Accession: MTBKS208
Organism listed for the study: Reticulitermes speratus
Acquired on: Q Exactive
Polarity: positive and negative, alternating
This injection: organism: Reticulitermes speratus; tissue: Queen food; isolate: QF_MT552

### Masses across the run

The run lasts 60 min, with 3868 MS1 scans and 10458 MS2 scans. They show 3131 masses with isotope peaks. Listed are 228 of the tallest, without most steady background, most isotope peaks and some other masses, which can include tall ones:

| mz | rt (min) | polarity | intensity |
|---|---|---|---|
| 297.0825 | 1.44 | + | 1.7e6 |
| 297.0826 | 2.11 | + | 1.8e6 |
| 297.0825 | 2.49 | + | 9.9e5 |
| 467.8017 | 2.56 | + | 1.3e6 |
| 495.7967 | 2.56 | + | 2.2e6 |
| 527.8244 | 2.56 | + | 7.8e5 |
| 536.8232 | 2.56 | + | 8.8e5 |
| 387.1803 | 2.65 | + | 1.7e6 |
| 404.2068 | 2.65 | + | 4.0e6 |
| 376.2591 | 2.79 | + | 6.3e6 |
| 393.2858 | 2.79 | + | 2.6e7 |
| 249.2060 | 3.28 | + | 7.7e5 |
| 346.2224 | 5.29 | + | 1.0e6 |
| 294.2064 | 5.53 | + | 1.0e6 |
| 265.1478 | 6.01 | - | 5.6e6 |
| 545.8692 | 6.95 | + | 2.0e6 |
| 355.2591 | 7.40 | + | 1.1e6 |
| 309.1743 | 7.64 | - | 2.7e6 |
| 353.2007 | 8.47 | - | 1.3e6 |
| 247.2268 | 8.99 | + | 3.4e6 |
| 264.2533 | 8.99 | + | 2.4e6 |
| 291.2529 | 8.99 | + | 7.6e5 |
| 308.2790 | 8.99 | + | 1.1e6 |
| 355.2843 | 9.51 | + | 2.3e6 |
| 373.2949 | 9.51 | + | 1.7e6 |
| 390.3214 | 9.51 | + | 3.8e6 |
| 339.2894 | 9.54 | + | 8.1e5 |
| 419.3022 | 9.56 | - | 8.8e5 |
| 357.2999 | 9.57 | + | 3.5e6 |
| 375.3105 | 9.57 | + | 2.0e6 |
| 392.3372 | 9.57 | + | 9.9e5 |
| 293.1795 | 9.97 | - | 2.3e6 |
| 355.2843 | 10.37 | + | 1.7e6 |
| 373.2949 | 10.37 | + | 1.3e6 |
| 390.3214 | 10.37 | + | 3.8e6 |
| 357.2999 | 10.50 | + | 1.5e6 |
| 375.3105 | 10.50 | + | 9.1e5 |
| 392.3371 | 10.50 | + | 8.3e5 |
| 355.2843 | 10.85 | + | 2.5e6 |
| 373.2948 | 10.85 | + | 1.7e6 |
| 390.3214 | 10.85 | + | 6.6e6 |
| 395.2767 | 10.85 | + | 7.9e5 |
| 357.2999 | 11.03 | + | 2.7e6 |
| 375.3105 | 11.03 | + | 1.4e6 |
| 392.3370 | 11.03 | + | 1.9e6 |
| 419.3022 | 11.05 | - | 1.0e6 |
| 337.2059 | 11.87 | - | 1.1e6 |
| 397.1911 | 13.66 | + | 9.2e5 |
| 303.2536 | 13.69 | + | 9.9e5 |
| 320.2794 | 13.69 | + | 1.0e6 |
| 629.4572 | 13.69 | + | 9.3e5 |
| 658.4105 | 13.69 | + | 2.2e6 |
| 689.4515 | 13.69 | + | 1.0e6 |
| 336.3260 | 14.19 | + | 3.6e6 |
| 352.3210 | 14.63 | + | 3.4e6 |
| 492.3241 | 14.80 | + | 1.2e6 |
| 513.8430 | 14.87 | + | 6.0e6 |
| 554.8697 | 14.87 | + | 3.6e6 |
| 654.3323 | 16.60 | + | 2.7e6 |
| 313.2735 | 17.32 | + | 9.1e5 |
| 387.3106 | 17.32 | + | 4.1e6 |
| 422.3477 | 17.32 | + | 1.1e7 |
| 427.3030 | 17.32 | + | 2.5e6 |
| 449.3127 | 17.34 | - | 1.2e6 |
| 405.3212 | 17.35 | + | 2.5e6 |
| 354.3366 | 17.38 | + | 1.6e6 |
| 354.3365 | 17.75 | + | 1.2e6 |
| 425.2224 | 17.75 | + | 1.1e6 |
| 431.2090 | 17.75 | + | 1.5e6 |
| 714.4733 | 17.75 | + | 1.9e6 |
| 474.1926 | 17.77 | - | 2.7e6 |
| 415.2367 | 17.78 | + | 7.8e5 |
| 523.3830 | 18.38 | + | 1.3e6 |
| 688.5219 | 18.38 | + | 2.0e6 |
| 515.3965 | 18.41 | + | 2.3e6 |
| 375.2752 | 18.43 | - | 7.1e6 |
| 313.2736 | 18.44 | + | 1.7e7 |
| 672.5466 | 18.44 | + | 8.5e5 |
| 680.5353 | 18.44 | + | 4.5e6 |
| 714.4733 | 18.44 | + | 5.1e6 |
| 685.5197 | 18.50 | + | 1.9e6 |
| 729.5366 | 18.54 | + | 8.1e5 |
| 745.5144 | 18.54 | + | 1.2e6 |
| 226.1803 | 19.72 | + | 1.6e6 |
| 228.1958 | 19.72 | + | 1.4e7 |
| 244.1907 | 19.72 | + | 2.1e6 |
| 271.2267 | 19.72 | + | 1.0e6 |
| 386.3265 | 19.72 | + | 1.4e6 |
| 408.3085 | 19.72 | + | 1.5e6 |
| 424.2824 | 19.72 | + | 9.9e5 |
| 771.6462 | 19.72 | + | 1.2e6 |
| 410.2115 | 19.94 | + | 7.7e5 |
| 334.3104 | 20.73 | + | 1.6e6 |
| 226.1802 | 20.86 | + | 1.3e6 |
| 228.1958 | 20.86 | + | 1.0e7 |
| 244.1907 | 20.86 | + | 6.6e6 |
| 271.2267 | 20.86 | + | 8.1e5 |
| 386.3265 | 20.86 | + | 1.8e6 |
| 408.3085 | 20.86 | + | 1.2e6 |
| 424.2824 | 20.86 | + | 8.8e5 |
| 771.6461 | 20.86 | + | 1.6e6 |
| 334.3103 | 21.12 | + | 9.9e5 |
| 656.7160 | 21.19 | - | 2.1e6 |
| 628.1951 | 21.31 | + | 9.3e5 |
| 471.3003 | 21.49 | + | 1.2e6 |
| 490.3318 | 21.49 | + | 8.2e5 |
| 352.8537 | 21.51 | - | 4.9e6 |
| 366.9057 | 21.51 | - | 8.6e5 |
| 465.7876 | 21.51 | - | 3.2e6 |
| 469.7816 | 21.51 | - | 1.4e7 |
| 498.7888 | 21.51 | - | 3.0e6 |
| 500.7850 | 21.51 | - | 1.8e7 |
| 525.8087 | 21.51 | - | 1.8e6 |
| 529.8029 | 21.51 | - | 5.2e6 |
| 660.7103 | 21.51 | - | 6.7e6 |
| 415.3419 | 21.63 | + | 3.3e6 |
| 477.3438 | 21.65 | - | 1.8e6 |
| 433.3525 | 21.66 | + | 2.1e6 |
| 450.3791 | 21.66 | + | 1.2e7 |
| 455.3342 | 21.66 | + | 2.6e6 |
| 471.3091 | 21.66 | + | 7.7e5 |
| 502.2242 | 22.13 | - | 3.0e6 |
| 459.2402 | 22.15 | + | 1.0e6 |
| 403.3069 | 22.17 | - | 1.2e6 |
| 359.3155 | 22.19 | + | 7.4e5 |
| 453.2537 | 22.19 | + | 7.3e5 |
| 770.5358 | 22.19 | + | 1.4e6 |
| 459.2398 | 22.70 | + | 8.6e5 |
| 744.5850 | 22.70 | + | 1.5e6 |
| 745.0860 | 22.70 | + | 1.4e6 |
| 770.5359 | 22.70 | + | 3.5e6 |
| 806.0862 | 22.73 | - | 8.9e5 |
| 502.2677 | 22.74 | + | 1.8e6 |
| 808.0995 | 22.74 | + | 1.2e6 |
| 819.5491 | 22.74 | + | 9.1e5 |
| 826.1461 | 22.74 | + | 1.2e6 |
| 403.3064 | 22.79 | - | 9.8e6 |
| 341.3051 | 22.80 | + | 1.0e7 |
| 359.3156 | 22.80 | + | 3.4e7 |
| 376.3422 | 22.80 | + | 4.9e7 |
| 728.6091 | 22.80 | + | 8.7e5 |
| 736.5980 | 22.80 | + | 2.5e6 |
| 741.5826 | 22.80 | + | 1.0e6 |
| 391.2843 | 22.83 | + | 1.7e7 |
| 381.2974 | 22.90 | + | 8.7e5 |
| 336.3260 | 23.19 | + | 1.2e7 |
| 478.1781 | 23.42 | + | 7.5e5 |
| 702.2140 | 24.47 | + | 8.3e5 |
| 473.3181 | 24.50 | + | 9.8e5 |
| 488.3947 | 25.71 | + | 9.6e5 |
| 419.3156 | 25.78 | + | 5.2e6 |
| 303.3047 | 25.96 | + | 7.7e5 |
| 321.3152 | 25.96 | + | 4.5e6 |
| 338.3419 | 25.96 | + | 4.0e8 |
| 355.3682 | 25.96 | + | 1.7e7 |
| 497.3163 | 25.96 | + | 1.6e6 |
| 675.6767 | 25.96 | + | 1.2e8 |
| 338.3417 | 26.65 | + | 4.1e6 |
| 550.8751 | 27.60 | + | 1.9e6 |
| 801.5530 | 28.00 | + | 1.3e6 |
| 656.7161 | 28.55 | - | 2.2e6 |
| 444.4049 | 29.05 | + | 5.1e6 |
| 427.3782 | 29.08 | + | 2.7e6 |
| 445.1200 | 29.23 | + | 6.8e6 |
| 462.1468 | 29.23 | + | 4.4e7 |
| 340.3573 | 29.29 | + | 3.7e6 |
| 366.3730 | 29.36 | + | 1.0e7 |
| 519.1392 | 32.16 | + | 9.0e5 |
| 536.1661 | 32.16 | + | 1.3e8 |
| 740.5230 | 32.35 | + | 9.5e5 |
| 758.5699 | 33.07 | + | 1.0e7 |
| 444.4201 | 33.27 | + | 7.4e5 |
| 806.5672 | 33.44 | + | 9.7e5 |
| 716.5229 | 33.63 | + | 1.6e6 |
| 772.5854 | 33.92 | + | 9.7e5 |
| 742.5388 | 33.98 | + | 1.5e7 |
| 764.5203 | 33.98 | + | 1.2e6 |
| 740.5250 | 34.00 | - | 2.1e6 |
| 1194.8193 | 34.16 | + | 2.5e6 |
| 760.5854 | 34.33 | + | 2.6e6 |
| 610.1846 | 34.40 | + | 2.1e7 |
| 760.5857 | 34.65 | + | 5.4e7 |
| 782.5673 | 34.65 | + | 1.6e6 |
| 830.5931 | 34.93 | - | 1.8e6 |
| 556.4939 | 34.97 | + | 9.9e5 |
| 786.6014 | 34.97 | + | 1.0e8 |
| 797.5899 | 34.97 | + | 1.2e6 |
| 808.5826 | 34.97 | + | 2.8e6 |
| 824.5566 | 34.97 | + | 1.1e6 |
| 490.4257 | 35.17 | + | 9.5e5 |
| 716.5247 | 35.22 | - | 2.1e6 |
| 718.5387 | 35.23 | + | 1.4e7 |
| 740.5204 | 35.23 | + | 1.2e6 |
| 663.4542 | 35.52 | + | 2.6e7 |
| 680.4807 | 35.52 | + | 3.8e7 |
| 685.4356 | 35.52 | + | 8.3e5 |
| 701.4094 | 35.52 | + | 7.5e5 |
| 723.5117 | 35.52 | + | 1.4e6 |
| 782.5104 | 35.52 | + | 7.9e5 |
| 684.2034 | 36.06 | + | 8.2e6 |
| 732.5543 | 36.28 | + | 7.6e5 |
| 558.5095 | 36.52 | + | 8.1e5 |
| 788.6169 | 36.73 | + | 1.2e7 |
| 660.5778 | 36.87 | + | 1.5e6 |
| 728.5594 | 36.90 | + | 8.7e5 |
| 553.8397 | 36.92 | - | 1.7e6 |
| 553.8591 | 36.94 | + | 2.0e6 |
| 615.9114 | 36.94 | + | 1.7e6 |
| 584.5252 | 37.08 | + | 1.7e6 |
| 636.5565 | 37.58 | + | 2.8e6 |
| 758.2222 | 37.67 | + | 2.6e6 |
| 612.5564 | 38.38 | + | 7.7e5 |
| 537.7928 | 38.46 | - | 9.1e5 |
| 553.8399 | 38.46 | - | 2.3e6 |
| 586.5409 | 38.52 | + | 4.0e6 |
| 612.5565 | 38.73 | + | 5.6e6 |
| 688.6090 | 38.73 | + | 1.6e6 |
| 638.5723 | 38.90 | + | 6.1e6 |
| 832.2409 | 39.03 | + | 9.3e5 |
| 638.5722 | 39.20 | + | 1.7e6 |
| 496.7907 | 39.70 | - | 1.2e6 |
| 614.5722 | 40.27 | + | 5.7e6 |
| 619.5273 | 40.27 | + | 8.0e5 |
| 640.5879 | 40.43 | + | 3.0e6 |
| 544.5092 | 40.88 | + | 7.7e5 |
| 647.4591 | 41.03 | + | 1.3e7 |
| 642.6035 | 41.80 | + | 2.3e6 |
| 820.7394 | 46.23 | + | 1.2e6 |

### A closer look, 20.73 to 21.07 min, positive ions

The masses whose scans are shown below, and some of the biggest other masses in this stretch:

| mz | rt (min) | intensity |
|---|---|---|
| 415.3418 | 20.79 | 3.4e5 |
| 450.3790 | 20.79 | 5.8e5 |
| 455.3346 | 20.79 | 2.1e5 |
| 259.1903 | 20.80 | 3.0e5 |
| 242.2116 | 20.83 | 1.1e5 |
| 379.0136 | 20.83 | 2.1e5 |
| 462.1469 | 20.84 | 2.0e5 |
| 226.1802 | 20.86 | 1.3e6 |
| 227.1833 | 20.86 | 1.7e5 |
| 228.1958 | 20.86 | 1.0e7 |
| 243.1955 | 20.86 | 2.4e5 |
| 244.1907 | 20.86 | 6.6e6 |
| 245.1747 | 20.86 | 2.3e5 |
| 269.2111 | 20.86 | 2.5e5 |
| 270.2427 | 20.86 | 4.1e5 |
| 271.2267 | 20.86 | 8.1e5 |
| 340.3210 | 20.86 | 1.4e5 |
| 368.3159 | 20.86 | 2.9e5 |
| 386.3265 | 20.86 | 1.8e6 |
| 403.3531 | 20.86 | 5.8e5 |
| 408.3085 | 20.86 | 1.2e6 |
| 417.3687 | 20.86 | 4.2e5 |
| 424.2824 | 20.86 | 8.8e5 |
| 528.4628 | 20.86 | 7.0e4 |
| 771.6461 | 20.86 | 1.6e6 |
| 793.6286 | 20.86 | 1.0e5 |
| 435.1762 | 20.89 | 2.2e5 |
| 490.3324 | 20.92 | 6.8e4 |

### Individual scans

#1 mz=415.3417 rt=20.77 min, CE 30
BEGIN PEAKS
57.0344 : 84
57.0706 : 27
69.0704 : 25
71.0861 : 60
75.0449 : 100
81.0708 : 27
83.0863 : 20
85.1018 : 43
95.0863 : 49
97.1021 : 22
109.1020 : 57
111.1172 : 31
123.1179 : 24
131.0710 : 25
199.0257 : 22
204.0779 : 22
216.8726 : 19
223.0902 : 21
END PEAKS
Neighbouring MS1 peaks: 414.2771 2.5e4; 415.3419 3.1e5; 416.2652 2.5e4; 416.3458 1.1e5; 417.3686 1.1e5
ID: Ion C24H47O5+, likely [M+H]+ of C24H46O5; structure open. Confidence 0.79. Class: Glycerolipids.
Candidates for C24H48O6 [M+H-H2O]+, with the chance of each: 3-(2,3-Dihydroxypropoxy)-2-hydroxypropyl stearate, CCCCCCCCCCCCCCCCCC(=O)OCC(O)COCC(O)CO: 11%; [2-(2,3-dihydroxypropoxy)-3-hydroxypropyl] octadecanoate, CCCCCCCCCCCCCCCCCC(=O)OCC(CO)OCC(O)CO: 3%; other: 86%
Peak assignments: 57.0344 = C3H5O+; 57.0706 = C4H9+; 69.0704 = C5H9+; 71.0861 = C5H11+; 75.0449 = C3H7O2+; 81.0708 = C6H9+; 83.0863 = C6H11+; 85.1018 = C6H13+; 95.0863 = C7H11+; 97.1021 = C7H13+; 109.1020 = C8H13+; 111.1172 = C8H15+; 123.1179 = C9H15+; 131.0710 = C6H11O3+

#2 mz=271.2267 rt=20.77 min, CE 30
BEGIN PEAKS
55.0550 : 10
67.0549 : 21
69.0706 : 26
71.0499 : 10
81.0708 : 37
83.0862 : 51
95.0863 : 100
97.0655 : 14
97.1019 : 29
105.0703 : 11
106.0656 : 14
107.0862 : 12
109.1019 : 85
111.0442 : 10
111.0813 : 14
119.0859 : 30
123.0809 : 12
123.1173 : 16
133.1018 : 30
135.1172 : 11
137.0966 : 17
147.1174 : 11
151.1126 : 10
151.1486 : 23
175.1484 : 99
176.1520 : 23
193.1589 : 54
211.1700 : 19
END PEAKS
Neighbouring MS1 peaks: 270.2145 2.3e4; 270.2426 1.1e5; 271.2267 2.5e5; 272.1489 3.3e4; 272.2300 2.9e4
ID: Ion C16H31O3+, likely [M+H]+ of C16H30O3; structure open. Confidence 0.85.
Peak assignments: 55.0550 = C4H7+; 67.0549 = C5H7+; 69.0706 = C5H9+; 71.0499 = C4H7O+; 81.0708 = C6H9+; 83.0862 = C6H11+; 95.0863 = C7H11+; 97.0655 = C6H9O+; 97.1019 = C7H13+; 105.0703 = C8H9+; 107.0862 = C8H11+; 109.1019 = C8H13+; 111.0442 = C6H7O2+; 111.0813 = C7H11O+; 119.0859 = C9H11+; 123.0809 = C8H11O+; 123.1173 = C9H15+; 133.1018 = C10H13+; 135.1172 = C10H15+; 137.0966 = C9H13O+; 147.1174 = C11H15+; 151.1486 = C11H19+; 175.1484 = C13H19+; 193.1589 = C13H21O+; 211.1700 = C13H23O2+ loss of C3H8O

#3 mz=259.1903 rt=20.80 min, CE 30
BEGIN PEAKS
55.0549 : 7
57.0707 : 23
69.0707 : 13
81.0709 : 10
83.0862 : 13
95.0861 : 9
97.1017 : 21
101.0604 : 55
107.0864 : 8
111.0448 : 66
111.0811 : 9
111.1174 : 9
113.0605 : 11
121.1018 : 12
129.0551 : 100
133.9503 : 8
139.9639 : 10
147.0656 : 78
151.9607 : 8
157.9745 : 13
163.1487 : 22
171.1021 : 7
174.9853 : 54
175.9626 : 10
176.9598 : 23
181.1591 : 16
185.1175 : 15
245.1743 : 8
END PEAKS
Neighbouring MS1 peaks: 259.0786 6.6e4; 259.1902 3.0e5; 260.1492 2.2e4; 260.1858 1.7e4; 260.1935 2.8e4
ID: Ion C14H27O4+, likely [M+H]+ of C14H26O4; structure open. Confidence 0.94. Class: Fatty Acyls.
Peak assignments: 55.0549 = C4H7+; 57.0707 = C4H9+; 69.0707 = C5H9+; 81.0709 = C6H9+; 83.0862 = C6H11+; 95.0861 = C7H11+; 97.1017 = C7H13+; 101.0604 = C5H9O2+; 107.0864 = C8H11+; 111.0448 = C6H7O2+; 111.0811 = C7H11O+; 111.1174 = C8H15+; 113.0605 = C6H9O2+; 121.1018 = C9H13+; 129.0551 = C6H9O3+; 147.0656 = C6H11O4+; 163.1487 = C12H19+; 171.1021 = C9H15O3+ loss of C5H12O; 181.1591 = C12H21O+ loss of C2H6O3; 185.1175 = C10H17O3+ loss of C4H10O

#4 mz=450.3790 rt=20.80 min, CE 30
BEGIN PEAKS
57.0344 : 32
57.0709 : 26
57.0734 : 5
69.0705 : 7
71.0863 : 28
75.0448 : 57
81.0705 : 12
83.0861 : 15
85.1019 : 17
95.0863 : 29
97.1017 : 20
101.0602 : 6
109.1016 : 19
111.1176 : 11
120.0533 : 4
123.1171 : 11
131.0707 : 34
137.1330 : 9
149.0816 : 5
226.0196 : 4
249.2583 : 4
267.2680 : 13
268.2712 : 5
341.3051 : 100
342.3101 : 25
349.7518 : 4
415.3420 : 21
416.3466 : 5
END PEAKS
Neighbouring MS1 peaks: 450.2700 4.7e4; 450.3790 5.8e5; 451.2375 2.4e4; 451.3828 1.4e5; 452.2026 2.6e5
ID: [M+NH4]+ of C24H48O6; a weak lead is 3-(2,3-Dihydroxypropoxy)-2-hydroxypropyl stearate, CCCCCCCCCCCCCCCCCC(=O)OCC(O)COCC(O)CO or something close to it. Confidence 0.52.
Candidates for C24H48O6 [M+NH4]+, with the chance of each: 3-(2,3-Dihydroxypropoxy)-2-hydroxypropyl stearate, CCCCCCCCCCCCCCCCCC(=O)OCC(O)COCC(O)CO: 33%; CCCCCCCCCCCCCCCCCC(=O)OC(CO)COCC(O)CO: 9%; CC(C)CCCCCCCCCCCCCCC(=O)OCC(O)COCC(O)CO: 5%; [2-(2,3-dihydroxypropoxy)-3-hydroxypropyl] octadecanoate, CCCCCCCCCCCCCCCCCC(=O)OCC(CO)OCC(O)CO: 3%; other: 50%
Peak assignments: 57.0344 = C3H5O+; 57.0709 = C4H9+; 69.0705 = C5H9+; 71.0863 = C5H11+; 75.0448 = C3H7O2+; 81.0705 = C6H9+; 83.0861 = C6H11+; 85.1019 = C6H13+; 95.0863 = C7H11+; 97.1017 = C7H13+; 101.0602 = C5H9O2+; 109.1016 = C8H13+; 111.1176 = C8H15+; 123.1171 = C9H15+; 131.0707 = C6H11O3+; 137.1330 = C10H17+; 149.0816 = C6H13O4+; 341.3051 = C21H41O3+; 415.3420 = C24H47O5+ loss of H2O + NH3

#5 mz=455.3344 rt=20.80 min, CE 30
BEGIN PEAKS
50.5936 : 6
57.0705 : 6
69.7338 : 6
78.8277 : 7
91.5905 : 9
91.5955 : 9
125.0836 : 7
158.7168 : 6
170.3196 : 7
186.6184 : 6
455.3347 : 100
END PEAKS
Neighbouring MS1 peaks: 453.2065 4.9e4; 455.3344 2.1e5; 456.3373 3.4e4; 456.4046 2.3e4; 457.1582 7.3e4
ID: Appears at about the same time as scan 4, and together they fit one molecule, C24H48O6, as [M+NH4]+ there and [M+Na]+ here. The ion is then C24H48NaO6+.

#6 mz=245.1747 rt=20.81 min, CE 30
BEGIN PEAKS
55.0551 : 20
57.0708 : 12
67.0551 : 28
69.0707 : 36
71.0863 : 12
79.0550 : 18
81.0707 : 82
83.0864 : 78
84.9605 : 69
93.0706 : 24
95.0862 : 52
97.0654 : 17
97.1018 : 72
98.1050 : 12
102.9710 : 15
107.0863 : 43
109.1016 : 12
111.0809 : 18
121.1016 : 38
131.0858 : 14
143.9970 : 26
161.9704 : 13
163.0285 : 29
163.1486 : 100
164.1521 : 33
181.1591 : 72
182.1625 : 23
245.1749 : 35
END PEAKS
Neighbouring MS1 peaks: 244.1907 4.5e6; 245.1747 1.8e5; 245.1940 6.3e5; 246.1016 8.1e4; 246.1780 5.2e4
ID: [M+H]+ of C13H24O4; a weak lead is Brassylic acid, O=C(O)CCCCCCCCCCCC(=O)O or something close to it. Confidence 0.57. The spectrum may be mixed.
Candidates for C13H24O4 [M+H]+, with the chance of each: Brassylic acid, O=C(O)CCCCCCCCCCCC(=O)O: 47%; other: 53%
Peak assignments: 55.0551 = C4H7+; 57.0708 = C4H9+; 67.0551 = C5H7+; 69.0707 = C5H9+; 71.0863 = C5H11+; 79.0550 = C6H7+; 81.0707 = C6H9+; 83.0864 = C6H11+; 93.0706 = C7H9+; 95.0862 = C7H11+; 97.0654 = C6H9O+; 97.1018 = C7H13+; 107.0863 = C8H11+; 109.1016 = C8H13+; 111.0809 = C7H11O+; 121.1016 = C9H13+; 131.0858 = C10H11+; 163.1486 = C12H19+; 181.1591 = C12H21O+ loss of CH2O2 + H2O; 245.1749 = C13H25O4+ precursor

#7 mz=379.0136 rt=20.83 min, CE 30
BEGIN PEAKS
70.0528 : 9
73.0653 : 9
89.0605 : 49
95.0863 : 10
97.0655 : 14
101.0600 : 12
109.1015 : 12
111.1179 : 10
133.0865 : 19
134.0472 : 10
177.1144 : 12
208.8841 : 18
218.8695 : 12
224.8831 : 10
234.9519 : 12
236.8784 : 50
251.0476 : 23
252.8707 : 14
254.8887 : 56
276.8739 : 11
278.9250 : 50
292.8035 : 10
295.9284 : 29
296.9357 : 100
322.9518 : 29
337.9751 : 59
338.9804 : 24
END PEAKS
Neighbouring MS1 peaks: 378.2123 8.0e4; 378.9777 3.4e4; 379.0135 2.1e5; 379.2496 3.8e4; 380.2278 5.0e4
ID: Likely inorganic or metal-containing ion. Confidence 0.80.

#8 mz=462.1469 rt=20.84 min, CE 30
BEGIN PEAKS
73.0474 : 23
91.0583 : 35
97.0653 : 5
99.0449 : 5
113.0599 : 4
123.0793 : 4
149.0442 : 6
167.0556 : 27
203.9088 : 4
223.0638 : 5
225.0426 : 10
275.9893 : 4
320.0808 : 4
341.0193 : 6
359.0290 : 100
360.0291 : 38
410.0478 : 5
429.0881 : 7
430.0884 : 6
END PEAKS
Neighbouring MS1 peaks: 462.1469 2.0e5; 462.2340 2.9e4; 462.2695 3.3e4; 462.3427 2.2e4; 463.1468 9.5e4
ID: Likely siloxane background ion. Confidence 0.95.

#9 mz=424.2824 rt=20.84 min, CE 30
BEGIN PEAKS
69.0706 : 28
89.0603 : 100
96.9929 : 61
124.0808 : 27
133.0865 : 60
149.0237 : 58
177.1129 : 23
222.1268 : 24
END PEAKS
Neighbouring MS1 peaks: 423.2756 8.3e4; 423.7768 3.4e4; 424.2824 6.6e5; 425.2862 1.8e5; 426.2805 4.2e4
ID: Ion C22H43KNO4+, likely [M+K]+ of C22H43NO4; structure open. This ion alone may not settle the call. Confidence 0.75.
Peak assignments: 69.0706 = C5H9+; 96.9929 = C4HO3+; 222.1268 = C11H21KNO+

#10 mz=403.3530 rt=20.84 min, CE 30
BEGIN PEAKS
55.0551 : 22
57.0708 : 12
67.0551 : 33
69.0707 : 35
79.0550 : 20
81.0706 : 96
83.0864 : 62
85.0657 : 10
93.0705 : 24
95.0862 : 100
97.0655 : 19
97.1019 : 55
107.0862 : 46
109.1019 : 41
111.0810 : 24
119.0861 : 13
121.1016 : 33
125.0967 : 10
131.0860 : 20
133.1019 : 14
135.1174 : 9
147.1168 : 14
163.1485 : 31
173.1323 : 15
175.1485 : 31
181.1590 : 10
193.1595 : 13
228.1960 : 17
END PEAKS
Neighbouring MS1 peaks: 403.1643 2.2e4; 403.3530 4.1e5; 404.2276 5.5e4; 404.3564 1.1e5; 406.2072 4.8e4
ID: Appears at about the same time as scan 9, and together they fit one molecule, C22H43NO4, as [M+K]+ there and [M+NH4]+ here. That would make the ion C22H47N2O4+.
Peak assignments: 55.0551 = C4H7+; 57.0708 = C4H9+; 67.0551 = C5H7+; 69.0707 = C5H9+; 79.0550 = C6H7+; 81.0706 = C6H9+; 83.0864 = C6H11+; 85.0657 = C5H9O+; 93.0705 = C7H9+; 95.0862 = C7H11+; 97.0655 = C6H9O+; 97.1019 = C7H13+; 107.0862 = C8H11+; 109.1019 = C8H13+; 111.0810 = C7H11O+; 119.0861 = C9H11+; 121.1016 = C9H13+; 125.0967 = C8H13O+; 131.0860 = C10H11+; 133.1019 = C10H13+; 135.1174 = C10H15+; 147.1168 = C11H15+; 163.1485 = C12H19+; 173.1323 = C13H17+; 175.1485 = C13H19+; 181.1590 = C12H21O+; 193.1595 = C13H21O+; 228.1960 = C13H26NO2+

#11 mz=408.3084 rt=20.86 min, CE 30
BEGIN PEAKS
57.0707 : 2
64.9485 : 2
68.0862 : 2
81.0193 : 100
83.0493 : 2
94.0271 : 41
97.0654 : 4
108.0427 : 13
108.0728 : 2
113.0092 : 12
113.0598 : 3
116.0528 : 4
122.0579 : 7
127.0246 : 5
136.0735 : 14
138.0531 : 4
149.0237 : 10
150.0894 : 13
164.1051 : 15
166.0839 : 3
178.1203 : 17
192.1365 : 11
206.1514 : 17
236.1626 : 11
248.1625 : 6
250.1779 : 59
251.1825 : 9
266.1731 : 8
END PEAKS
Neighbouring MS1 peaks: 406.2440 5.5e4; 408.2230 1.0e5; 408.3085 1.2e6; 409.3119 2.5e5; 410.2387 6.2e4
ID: Appears at about the same time as scan 9, and the two masses fit one molecule, C22H43NO4, as [M+K]+ there and [M+Na]+ here. So this ion is probably C22H43NNaO4+.
Peak assignments: 94.0271 = C3H5NNaO+; 97.0654 = C6H9O+; 108.0427 = C4H7NNaO+; 122.0579 = C5H9NNaO+; 136.0735 = C6H11NNaO+; 150.0894 = C7H13NNaO+; 164.1051 = C8H15NNaO+; 178.1203 = C9H17NNaO+; 192.1365 = C10H19NNaO+; 206.1514 = C11H21NNaO+; 236.1626 = C12H23NNaO2+; 248.1625 = C13H23NNaO2+; 250.1779 = C13H25NNaO2+; 266.1731 = C13H25NNaO3+

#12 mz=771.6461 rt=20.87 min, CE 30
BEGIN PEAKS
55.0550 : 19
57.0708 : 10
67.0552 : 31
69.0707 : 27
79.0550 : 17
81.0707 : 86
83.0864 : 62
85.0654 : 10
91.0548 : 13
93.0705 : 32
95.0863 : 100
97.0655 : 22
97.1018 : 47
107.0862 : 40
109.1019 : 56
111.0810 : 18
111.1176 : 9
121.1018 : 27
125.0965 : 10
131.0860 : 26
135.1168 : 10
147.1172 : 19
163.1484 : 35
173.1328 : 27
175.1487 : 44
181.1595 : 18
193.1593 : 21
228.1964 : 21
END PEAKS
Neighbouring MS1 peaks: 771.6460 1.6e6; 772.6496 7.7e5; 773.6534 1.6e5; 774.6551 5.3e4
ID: Formula: undetermined. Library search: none.

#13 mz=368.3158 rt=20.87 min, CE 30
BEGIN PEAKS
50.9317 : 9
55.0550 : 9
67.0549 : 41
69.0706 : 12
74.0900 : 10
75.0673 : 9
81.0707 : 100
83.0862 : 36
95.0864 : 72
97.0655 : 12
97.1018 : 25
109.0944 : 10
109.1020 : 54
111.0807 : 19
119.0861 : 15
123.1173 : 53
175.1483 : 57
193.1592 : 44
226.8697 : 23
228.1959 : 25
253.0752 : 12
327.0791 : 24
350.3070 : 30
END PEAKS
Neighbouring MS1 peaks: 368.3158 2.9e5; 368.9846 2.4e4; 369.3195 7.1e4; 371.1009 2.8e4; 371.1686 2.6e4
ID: Ion formula C22H42NO3+; adduct and structure open. Confidence 0.98.
Peak assignments: 55.0550 = C4H7+; 67.0549 = C5H7+; 69.0706 = C5H9+; 81.0707 = C6H9+; 83.0862 = C6H11+; 95.0864 = C7H11+; 97.0655 = C6H9O+; 97.1018 = C7H13+; 109.1020 = C8H13+; 111.0807 = C7H11O+; 119.0861 = C9H11+; 123.1173 = C9H15+; 175.1483 = C13H19+; 193.1592 = C13H21O+; 228.1959 = C13H26NO2+; 350.3070 = C22H40NO2+ loss of H2O

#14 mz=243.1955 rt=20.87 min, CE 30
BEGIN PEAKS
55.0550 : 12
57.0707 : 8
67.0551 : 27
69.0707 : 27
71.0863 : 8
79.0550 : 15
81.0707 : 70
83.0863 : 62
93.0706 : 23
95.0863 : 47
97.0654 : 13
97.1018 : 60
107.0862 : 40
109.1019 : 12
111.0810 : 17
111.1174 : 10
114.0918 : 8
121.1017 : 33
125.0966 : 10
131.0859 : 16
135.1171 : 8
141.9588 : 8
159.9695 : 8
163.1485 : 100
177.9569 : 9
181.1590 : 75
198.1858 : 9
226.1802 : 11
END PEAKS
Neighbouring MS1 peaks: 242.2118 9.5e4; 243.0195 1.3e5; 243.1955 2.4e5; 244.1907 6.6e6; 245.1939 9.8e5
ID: Ion formula C14H27O3+; adduct and structure open. Confidence 0.99.
Peak assignments: 55.0550 = C4H7+; 57.0707 = C4H9+; 67.0551 = C5H7+; 69.0707 = C5H9+; 71.0863 = C5H11+; 79.0550 = C6H7+; 81.0707 = C6H9+; 83.0863 = C6H11+; 93.0706 = C7H9+; 95.0863 = C7H11+; 97.0654 = C6H9O+; 97.1018 = C7H13+; 107.0862 = C8H11+; 109.1019 = C8H13+; 111.0810 = C7H11O+; 111.1174 = C8H15+; 121.1017 = C9H13+; 125.0966 = C8H13O+; 131.0859 = C10H11+; 163.1485 = C12H19+; 181.1590 = C12H21O+ loss of C2H6O2

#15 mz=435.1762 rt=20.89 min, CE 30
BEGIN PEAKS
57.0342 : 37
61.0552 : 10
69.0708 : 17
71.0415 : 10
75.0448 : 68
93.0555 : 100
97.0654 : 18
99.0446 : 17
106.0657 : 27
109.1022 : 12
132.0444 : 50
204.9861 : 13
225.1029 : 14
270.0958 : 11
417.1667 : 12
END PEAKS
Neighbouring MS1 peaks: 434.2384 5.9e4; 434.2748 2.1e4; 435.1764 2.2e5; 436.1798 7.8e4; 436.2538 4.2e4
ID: Ion formula probably C21H27N2O8+. Confidence 0.63.
Candidates for C21H26N2O8 [M+H]+, with the chance of each: O=C(Nc1ccc(Cc2ccc(NC(=O)OCC(O)CO)cc2)cc1)OCC(O)CO (in silico): 18%; other: 82%
Peak assignments: 57.0342 = C3H5O+; 69.0708 = C5H9+; 75.0448 = C3H7O2+; 93.0555 = C3H9O3+; 97.0654 = C6H9O+; 99.0446 = C5H7O2+; 106.0657 = C7H8N+; 109.1022 = C8H13+; 132.0444 = C8H6NO+; 204.9861 = C5H3NO8+•; 225.1029 = C14H13N2O+; 417.1667 = C21H25N2O7+ loss of H2O

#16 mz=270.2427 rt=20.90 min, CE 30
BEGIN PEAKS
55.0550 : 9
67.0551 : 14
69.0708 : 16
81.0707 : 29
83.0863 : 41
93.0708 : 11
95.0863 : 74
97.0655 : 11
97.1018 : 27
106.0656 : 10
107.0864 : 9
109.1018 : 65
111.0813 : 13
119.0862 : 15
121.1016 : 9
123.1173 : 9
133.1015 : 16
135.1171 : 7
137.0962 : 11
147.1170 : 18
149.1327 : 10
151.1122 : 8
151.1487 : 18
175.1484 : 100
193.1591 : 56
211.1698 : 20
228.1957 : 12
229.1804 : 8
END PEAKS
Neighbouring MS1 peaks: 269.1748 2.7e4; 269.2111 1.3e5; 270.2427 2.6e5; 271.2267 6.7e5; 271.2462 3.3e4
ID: Ion formula C16H32NO2+; adduct and structure open. Confidence 0.90.
Peak assignments: 55.0550 = C4H7+; 67.0551 = C5H7+; 69.0708 = C5H9+; 81.0707 = C6H9+; 83.0863 = C6H11+; 93.0708 = C7H9+; 95.0863 = C7H11+; 97.0655 = C6H9O+; 97.1018 = C7H13+; 106.0656 = C7H8N+; 107.0864 = C8H11+; 109.1018 = C8H13+; 111.0813 = C7H11O+; 119.0862 = C9H11+; 121.1016 = C9H13+; 123.1173 = C9H15+; 133.1015 = C10H13+; 135.1171 = C10H15+; 137.0962 = C9H13O+; 147.1170 = C11H15+; 151.1487 = C11H19+; 175.1484 = C13H19+; 193.1591 = C13H21O+; 211.1698 = C13H23O2+ loss of C3H9N; 228.1957 = C13H26NO2+ loss of C3H6

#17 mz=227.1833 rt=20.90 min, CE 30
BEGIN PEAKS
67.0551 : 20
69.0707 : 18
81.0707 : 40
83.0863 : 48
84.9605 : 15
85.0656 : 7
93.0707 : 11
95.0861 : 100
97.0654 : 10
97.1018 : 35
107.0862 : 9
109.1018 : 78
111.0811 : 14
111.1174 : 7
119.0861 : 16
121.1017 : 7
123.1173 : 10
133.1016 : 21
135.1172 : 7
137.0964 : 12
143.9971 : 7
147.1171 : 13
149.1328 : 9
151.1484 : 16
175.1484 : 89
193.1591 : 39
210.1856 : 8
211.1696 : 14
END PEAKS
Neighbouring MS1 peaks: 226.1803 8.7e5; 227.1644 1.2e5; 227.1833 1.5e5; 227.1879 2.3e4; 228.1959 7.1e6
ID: Formula: undetermined. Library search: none. The spectrum may be mixed.

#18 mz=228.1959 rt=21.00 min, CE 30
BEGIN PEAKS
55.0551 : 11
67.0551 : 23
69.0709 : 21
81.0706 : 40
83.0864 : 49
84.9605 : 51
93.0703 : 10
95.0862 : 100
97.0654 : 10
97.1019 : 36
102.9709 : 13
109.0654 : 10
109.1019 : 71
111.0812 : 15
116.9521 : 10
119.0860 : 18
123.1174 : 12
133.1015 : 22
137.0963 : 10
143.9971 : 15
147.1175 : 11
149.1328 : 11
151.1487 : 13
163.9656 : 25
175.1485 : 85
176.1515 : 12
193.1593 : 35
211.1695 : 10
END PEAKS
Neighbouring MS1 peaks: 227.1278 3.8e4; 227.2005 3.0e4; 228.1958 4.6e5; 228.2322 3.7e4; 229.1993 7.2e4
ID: Ion formula C13H26NO2+; adduct and structure open. Confidence 1.00. Class: Fatty Acyls.
Peak assignments: 55.0551 = C4H7+; 67.0551 = C5H7+; 69.0709 = C5H9+; 81.0706 = C6H9+; 83.0864 = C6H11+; 93.0703 = C7H9+; 95.0862 = C7H11+; 97.0654 = C6H9O+; 97.1019 = C7H13+; 109.0654 = C7H9O+; 109.1019 = C8H13+; 111.0812 = C7H11O+; 119.0860 = C9H11+; 123.1174 = C9H15+; 133.1015 = C10H13+; 147.1175 = C11H15+; 149.1328 = C11H17+; 151.1487 = C11H19+ loss of C2H7NO2; 175.1485 = C13H19+ loss of 2 H2O + NH3; 193.1593 = C13H21O+ loss of H2O + NH3; 211.1695 = C13H23O2+ loss of NH3

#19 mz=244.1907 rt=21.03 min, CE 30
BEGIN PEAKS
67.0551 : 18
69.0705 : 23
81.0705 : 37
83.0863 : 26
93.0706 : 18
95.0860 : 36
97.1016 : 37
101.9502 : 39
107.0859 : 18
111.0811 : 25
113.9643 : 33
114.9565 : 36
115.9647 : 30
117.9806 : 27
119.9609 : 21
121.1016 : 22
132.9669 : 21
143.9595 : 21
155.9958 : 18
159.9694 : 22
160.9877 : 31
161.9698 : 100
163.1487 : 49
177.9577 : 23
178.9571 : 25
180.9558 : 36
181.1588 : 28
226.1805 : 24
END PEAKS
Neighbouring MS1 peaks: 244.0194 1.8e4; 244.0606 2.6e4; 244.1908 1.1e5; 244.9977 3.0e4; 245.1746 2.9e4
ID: Ion formula probably C13H26NO3+. This spectrum alone may not be enough to confirm it. Much of the strong signal is not assigned to this ion.

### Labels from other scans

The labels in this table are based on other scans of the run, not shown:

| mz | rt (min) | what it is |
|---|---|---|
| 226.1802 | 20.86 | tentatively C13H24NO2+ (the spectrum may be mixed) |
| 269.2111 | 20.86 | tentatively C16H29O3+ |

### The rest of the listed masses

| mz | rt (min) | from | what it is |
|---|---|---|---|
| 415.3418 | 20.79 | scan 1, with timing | probably [M+H-H2O]+ of the molecule that gives 450.3790 (C24H48O6), usually a lab contaminant |
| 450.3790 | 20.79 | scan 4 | tentatively 3-(2,3-Dihydroxypropoxy)-2-hydroxypropyl stearate or an isomer, C24H48O6 [M+NH4]+, usually a lab contaminant |
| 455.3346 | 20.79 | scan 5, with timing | probably [M+Na]+ of the molecule that gives 450.3790 (C24H48O6), usually a lab contaminant |
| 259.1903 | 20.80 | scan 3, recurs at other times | probably C14H26O4 [M+H]+ (perhaps background, or a peak's tail) |
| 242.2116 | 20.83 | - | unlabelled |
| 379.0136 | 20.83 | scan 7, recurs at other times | probably an inorganic or metal-containing ion (perhaps background, or a peak's tail) |
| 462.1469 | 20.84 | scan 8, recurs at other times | probably a siloxane background ion (perhaps background, or a peak's tail) |
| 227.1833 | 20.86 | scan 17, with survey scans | probably an isotope peak of 226.1802 |
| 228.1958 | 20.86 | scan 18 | C13H26NO2+ |
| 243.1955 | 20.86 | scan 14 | C14H27O3+ |
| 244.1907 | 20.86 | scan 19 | tentatively C13H26NO3+ (the spectrum may be mixed) |
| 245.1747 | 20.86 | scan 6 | tentatively Brassylic acid or an isomer, C13H24O4 [M+H]+ (the spectrum may be mixed), usually a lab contaminant |
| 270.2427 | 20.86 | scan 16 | C16H32NO2+ |
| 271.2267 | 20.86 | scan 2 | probably C16H30O3 [M+H]+ |
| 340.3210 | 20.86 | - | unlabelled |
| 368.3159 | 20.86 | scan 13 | C22H42NO3+ |
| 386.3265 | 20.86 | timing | probably [M+H]+ of the molecule that gives 408.3085 (C22H43NO4) |
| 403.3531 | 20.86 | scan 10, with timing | probably [M+NH4]+ of the molecule that gives 408.3085 (C22H43NO4) |
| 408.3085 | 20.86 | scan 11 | probably C22H43NO4 [M+Na]+ |
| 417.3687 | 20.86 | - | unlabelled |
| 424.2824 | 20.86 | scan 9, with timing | probably [M+K]+ of the molecule that gives 408.3085 (C22H43NO4) |
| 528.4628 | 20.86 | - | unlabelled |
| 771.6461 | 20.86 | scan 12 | unlabelled |
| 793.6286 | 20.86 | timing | probably [2M+Na]+ of the molecule that gives 408.3085 (C22H43NO4) |
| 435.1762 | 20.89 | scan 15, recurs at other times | tentatively C21H27N2O8+ (perhaps background, or a peak's tail) |
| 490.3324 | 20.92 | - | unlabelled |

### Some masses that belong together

- At 20.79 min, 3 masses probably come from one molecule, tentatively 3-(2,3-Dihydroxypropoxy)-2-hydroxypropyl stearate or an isomer (C24H48O6), usually a lab contaminant: 450.3790 [M+NH4]+, 455.3346 [M+Na]+ and 415.3418 [M+H-H2O]+.
- At 20.86 min, 5 masses probably come from one molecule, C22H43NO4: 408.3085 [M+Na]+, 386.3265 [M+H]+, 403.3531 [M+NH4]+, 424.2824 [M+K]+ and 793.6286 [2M+Na]+.